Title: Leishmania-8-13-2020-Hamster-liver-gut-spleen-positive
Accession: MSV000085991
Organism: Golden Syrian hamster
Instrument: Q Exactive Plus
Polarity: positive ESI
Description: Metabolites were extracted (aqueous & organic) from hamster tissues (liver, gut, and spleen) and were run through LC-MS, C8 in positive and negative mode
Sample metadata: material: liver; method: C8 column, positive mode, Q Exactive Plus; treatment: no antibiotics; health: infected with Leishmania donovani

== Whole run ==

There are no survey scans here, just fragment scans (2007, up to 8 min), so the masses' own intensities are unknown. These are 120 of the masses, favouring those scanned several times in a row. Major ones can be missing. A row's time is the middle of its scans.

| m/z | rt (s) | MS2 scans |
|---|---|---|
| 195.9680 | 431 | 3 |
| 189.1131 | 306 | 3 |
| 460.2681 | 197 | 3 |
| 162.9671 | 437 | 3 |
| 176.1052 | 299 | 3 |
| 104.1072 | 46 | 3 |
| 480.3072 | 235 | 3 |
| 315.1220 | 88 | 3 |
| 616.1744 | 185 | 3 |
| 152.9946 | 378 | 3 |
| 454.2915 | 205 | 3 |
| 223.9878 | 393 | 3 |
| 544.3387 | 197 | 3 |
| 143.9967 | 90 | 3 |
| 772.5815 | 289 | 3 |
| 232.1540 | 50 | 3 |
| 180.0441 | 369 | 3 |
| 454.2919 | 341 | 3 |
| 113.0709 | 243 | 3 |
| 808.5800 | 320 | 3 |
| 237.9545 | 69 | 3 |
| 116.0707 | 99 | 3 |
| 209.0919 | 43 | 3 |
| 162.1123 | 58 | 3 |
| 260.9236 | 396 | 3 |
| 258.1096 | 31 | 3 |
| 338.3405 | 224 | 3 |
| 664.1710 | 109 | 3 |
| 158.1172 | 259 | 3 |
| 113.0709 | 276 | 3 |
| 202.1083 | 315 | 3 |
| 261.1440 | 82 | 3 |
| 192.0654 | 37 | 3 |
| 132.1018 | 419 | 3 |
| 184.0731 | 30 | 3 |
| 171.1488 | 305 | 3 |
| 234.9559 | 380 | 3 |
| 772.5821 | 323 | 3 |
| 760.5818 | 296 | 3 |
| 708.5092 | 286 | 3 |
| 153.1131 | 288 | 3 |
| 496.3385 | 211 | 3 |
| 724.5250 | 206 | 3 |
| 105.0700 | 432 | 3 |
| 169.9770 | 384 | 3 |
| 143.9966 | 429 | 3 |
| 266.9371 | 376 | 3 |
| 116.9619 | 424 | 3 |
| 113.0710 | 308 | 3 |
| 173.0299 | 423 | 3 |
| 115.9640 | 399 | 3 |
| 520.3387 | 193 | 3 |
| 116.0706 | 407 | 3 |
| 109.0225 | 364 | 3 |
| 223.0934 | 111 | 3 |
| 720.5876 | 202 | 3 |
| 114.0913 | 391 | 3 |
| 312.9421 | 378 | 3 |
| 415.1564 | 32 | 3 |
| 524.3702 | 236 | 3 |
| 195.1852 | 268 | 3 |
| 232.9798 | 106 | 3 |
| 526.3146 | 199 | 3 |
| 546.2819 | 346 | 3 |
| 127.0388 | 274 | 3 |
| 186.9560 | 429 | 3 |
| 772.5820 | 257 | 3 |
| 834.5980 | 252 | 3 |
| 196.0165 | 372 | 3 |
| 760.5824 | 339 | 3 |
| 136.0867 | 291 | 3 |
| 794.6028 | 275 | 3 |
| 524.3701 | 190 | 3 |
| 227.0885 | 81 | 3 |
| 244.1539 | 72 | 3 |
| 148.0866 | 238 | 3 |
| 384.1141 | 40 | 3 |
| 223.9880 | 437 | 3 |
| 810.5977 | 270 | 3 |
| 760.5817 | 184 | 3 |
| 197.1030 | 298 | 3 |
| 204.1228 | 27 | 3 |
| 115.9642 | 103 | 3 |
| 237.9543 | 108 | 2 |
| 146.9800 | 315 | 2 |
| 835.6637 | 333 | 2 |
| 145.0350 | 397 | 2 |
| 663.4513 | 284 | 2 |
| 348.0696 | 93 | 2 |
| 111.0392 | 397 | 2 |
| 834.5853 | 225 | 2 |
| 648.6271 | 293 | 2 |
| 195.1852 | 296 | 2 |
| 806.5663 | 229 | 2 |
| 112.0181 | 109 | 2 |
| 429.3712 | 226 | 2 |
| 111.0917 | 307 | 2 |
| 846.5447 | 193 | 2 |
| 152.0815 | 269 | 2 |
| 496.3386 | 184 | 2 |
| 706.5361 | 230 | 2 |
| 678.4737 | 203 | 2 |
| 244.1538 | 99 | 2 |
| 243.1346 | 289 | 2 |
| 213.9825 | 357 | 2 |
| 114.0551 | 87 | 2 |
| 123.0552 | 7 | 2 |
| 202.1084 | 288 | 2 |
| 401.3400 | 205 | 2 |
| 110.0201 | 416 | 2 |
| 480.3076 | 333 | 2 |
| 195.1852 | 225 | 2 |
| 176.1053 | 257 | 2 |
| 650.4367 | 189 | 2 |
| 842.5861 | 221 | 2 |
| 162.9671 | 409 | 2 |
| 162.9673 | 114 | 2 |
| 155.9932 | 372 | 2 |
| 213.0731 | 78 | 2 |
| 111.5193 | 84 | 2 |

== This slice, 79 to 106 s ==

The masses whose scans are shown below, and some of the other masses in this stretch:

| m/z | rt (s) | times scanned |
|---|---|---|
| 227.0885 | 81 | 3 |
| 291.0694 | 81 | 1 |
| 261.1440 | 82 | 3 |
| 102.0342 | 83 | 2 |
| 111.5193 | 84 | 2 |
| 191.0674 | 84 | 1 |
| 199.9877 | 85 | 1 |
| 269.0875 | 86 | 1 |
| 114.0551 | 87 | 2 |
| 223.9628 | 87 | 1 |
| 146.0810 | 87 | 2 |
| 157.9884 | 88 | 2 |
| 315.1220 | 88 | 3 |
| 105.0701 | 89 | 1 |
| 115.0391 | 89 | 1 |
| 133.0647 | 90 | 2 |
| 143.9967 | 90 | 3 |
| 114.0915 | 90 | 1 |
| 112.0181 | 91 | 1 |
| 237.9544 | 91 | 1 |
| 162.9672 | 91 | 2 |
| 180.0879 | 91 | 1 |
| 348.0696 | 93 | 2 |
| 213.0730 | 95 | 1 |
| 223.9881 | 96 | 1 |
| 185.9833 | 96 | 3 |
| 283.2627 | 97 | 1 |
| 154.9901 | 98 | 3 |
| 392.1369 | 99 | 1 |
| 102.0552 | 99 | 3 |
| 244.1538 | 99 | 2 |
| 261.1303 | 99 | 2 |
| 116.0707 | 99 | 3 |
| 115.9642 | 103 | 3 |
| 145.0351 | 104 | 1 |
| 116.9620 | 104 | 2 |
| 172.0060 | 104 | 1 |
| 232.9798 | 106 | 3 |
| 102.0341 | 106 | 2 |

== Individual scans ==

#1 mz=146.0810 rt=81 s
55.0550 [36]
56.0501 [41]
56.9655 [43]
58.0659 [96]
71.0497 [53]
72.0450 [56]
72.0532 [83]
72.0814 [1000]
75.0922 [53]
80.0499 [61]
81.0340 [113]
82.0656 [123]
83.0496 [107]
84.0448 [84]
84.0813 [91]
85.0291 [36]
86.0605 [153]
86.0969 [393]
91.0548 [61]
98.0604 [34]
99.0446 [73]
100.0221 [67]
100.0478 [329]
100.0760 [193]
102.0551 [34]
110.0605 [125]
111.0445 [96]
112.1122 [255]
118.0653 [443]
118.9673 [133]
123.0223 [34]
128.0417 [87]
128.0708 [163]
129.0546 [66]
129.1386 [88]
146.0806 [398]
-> Tentative composition C6H12NO3+.
Annotated peaks: m/z 146.0806 C6H12NO3+ precursor; m/z 129.0546 C6H9O3+ (NH3 lost); m/z 128.0708 C6H10NO2+ (H2O lost); m/z 111.0445 C6H7O2+ (H2O + NH3 lost); m/z 110.0605 C6H8NO+ (2 H2O lost); m/z 100.0760 C5H10NO+ (CH2O2 lost); m/z 99.0446 C5H7O2+ (CH5NO lost); m/z 86.0605 C4H8NO+ (C2H4O2 lost); m/z 84.0813 C5H10N+ (CH2O3 lost); m/z 84.0448 C4H6NO+ (C2H6O2 lost); m/z 83.0496 C5H7O+ (CH5NO2 lost); m/z 82.0656 C5H8N+ (CH2O2 + H2O lost); m/z 81.0340 C5H5O+; m/z 80.0499 C5H6N+; m/z 72.0814 C4H10N+ (C2H2O3 lost); m/z 72.0450 C3H6NO+ (C3H6O2 lost); m/z 71.0497 C4H7O+ (C2H5NO2 lost); m/z 58.0659 C3H8N+ (C3H4O3 lost); m/z 56.0501 C3H6N+ (C3H6O3 lost)

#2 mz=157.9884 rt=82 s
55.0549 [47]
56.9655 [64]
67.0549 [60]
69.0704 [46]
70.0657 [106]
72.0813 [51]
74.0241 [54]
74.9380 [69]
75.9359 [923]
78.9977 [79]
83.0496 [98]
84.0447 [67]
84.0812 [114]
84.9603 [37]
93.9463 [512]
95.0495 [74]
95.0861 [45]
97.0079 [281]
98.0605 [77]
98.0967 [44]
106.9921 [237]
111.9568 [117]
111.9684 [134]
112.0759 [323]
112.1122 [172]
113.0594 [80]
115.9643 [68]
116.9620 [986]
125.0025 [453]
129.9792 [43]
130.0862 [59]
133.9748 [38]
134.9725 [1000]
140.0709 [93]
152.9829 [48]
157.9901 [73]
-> Unknown.

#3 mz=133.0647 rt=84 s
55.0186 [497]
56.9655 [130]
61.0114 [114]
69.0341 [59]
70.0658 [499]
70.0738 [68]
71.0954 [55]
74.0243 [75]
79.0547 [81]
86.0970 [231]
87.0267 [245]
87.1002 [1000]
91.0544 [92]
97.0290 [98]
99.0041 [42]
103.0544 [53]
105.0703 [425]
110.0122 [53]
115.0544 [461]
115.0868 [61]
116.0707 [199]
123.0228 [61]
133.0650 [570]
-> Losses from the precursor: H2O to 115.0544, CO to 105.0703, C6H6 to 55.0186. Low-mass fragments fit 115.0544 C9H7+, 105.0703 C8H9+, 103.0544 C8H7+, 91.0544 C7H7+, 86.0970 C5H12N+, 79.0547 C6H7+, 70.0658 C4H8N+, 69.0341 C4H5O+, 55.0186 C3H3O+.

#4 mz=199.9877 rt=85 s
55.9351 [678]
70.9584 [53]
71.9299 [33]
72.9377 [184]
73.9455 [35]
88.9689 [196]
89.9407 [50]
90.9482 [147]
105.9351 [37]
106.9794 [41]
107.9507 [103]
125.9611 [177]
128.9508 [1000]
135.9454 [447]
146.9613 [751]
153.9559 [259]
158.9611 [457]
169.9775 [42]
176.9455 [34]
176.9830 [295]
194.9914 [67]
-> Likely inorganic or metal-containing ion.

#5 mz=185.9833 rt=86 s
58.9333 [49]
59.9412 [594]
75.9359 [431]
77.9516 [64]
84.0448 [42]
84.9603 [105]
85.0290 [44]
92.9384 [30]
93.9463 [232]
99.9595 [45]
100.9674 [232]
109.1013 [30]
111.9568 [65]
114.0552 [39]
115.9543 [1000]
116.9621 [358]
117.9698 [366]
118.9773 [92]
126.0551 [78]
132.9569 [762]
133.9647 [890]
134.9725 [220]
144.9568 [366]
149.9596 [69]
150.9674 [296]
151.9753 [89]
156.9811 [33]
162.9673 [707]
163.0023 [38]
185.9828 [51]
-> Likely inorganic or metal-containing ion.

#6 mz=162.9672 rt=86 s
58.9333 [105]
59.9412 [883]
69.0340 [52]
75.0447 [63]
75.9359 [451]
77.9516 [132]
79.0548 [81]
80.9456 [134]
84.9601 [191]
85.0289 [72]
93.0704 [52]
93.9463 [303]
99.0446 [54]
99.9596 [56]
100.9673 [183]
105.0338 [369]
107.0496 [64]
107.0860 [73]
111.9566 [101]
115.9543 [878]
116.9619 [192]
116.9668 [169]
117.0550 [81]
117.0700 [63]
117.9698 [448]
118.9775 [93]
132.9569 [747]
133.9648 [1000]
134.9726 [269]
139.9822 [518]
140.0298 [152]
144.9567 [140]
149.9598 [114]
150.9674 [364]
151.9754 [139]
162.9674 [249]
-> Likely inorganic or metal-containing ion.

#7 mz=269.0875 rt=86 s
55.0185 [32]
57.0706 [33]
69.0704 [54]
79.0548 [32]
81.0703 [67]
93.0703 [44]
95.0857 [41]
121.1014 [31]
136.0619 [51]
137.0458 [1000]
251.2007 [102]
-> Likely Inosine, O=c1nc[nH]c2c1ncn2C1OC(CO)C(O)C1O (C10H12N4O5, [M+H]+).
Chance of each structure for C10H12N4O5 [M+H]+: Inosine, O=c1nc[nH]c2c1ncn2C1OC(CO)C(O)C1O: 0.71; Allopurinol riboside, OCC1OC(n2ncc3c(O)ncnc32)C(O)C1O: 0.06; not listed: 0.23
Annotated peaks: m/z 137.0458 C5H5N4O+ (*n1cnc2c(=O)nc[nH]c21); m/z 95.0857 C7H11+ (C3H2N4O5 lost); m/z 93.0703 C7H9+ (C3H4N4O5 lost); m/z 81.0703 C6H9+ (C4H4N4O5 lost); m/z 69.0704 C5H9+

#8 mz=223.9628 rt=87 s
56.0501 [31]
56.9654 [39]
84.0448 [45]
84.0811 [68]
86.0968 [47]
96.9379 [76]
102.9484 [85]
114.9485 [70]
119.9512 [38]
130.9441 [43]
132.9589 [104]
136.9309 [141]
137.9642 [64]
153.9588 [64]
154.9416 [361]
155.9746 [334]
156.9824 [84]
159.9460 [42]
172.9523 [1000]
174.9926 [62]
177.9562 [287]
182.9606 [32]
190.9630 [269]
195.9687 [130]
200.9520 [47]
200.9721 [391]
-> Likely inorganic or metal-containing ion.

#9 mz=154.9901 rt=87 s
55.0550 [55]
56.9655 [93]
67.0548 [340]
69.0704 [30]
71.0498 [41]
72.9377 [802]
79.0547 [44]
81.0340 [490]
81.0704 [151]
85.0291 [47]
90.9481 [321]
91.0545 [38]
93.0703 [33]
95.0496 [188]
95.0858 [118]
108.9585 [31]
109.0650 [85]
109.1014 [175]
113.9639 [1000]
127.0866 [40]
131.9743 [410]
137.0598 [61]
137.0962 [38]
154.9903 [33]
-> Reads as iron adduct ion (FeC4H7N2O+).

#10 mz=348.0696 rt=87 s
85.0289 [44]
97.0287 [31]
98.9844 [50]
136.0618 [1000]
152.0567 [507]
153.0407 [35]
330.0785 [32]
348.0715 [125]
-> Likely 3'-AMP, Nc1ncnc2c1ncn2C1OC(CO)C(OP(=O)(O)O)C1O or a close isomer (C10H14N5O7P, [M+H]+). Class: Purine nucleotides.
Chance of each structure for C10H14N5O7P [M+H]+: 3'-AMP, Nc1ncnc2c1ncn2C1OC(CO)C(OP(=O)(O)O)C1O: 0.44; 2'-Adenylic acid, Nc1ncnc2c1ncn2C1OC(CO)C(O)C1OP(=O)(O)O: 0.14; adenosine 5'-monophosphate, Nc1ncnc2c1ncn2C1OC(COP(=O)(O)O)C(O)C1O: 0.05; not listed: 0.37
Annotated peaks: m/z 348.0715 C10H15N5O7P+ precursor; m/z 136.0618 C5H6N5+; m/z 98.9844 H4O4P+; m/z 85.0289 C4H5O2+

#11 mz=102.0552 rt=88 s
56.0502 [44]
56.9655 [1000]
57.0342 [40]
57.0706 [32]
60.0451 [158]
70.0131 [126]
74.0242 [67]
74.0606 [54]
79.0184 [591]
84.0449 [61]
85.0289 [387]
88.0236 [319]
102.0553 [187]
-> Tentative composition C4H8NO2+. Much of the strong signal is not assigned to this ion.

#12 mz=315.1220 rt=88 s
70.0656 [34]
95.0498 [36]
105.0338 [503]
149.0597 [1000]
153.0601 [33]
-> Likely Diethylene glycol dibenzoate, O=C(OCCOCCOC(=O)c1ccccc1)c1ccccc1 (C18H18O5, [M+H]+).
Chance of each structure for C18H18O5 [M+H]+: Diethylene glycol dibenzoate, O=C(OCCOCCOC(=O)c1ccccc1)c1ccccc1: 0.86; not listed: 0.14
Annotated peaks: m/z 149.0597 C9H9O2+ (*CCOC(=O)c1ccccc1); m/z 105.0338 C7H5O+ benzoyl

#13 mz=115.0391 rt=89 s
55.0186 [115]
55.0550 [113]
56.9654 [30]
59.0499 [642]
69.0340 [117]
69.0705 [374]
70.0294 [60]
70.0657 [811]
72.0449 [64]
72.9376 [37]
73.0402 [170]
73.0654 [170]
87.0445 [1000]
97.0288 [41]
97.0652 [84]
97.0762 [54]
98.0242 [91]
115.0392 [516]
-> Losses from the precursor: CO to 87.0445, CH2O2 to 69.0340, C2H4O2 to 55.0186. Low-mass fragments fit 87.0445 C4H7O2+, 73.0402 C2H5N2O+, 70.0294 C3H4NO+, 69.0340 C4H5O+, 59.0499 C3H7O+, 55.0550 C4H7+, 55.0186 C3H3O+.

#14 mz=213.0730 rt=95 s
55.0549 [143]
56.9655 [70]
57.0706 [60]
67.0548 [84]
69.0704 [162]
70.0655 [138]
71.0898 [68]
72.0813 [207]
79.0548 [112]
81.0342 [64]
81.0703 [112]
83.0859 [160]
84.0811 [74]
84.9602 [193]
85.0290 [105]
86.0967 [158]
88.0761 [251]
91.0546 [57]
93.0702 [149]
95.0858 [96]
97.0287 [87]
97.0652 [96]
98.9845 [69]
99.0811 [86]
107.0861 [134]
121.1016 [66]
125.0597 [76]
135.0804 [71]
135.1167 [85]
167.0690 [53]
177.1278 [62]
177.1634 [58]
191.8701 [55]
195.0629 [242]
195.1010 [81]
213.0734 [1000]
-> Candidate ion formulas, none certain: C6H17N2O2S2+, score 0.36. Losses from the precursor: H2O to 195.0629, CH2O2 to 167.0690. Low-mass fragments fit 99.0811 C6H11O+, 97.0652 C6H9O+, 85.0290 C4H5O2+, 83.0859 C6H11+, 81.0703 C6H9+, 69.0704 C5H9+, 67.0548 C5H7+, 57.0706 C4H9+, 55.0549 C4H7+.

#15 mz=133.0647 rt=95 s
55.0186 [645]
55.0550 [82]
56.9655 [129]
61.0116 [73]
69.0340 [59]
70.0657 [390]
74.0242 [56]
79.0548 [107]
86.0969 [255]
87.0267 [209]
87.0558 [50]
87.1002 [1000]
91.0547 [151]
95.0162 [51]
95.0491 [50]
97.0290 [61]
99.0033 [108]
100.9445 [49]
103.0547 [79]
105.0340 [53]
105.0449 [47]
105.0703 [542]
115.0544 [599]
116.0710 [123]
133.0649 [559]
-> Losses from the precursor: H2O to 115.0544, CO to 105.0703, C2H2O to 91.0547, C6H6 to 55.0186. Low-mass fragments fit 115.0544 C9H7+, 105.0703 C8H9+, 103.0547 C8H7+, 91.0547 C7H7+, 86.0969 C5H12N+, 79.0548 C6H7+, 70.0657 C4H8N+, 69.0340 C4H5O+, 55.0550 C4H7+, 55.0186 C3H3O+.

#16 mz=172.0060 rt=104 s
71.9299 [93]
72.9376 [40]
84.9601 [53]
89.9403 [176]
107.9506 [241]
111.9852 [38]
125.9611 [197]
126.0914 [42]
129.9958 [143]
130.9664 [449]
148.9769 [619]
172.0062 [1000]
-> Likely inorganic or metal-containing ion.

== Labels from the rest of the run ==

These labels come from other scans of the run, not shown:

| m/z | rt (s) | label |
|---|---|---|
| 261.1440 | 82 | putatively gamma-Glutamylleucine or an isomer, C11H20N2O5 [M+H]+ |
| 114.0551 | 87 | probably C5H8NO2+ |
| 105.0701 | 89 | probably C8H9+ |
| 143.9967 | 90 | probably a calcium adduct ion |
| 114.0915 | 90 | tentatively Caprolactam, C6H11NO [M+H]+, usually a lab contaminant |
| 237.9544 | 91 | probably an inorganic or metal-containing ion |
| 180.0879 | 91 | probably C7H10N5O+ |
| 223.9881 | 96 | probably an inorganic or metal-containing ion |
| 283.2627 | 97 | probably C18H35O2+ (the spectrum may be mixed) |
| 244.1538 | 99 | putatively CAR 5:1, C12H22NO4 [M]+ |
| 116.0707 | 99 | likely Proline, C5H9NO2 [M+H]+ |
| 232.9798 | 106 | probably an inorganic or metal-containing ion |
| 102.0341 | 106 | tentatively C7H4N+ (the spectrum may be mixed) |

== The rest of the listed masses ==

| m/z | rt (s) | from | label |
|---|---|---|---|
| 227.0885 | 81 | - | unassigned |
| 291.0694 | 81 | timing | probably [M+Na]+ of the molecule that gives 269.0875 (likely Inosine) |
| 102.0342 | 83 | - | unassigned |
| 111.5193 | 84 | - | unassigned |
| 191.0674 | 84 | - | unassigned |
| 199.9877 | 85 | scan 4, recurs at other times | probably an inorganic or metal-containing ion (perhaps background, or a peak's tail) |
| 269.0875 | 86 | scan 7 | likely Inosine, C10H12N4O5 [M+H]+ |
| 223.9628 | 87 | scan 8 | probably an inorganic or metal-containing ion |
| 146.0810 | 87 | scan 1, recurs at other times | tentatively C6H12NO3+ (perhaps background, or a peak's tail) |
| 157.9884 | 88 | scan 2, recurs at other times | unassigned (perhaps background, or a peak's tail) |
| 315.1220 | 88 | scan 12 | likely Diethylene glycol dibenzoate, C18H18O5 [M+H]+, usually a lab contaminant |
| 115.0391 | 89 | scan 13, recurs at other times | unassigned (perhaps background, or a peak's tail) |
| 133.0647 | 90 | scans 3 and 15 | unassigned |
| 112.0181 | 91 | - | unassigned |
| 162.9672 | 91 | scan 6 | probably an inorganic or metal-containing ion |
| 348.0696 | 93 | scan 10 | likely 3'-AMP or an isomer, C10H14N5O7P [M+H]+ |
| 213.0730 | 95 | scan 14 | unassigned |
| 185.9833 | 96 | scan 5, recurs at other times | probably an inorganic or metal-containing ion (perhaps background, or a peak's tail) |
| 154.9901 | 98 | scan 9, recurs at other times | probably an iron adduct ion (perhaps background, or a peak's tail) |
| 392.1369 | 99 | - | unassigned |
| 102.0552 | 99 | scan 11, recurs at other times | tentatively C4H8NO2+ (the spectrum may be mixed) (perhaps background, or a peak's tail) |
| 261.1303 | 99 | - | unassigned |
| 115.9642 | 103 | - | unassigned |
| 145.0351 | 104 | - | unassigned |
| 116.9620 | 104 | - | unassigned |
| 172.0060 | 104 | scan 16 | probably an inorganic or metal-containing ion |

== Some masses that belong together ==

- At 86 s, 2 masses probably come from one molecule, likely Inosine (C10H12N4O5): 269.0875 [M+H]+ and 291.0694 [M+Na]+.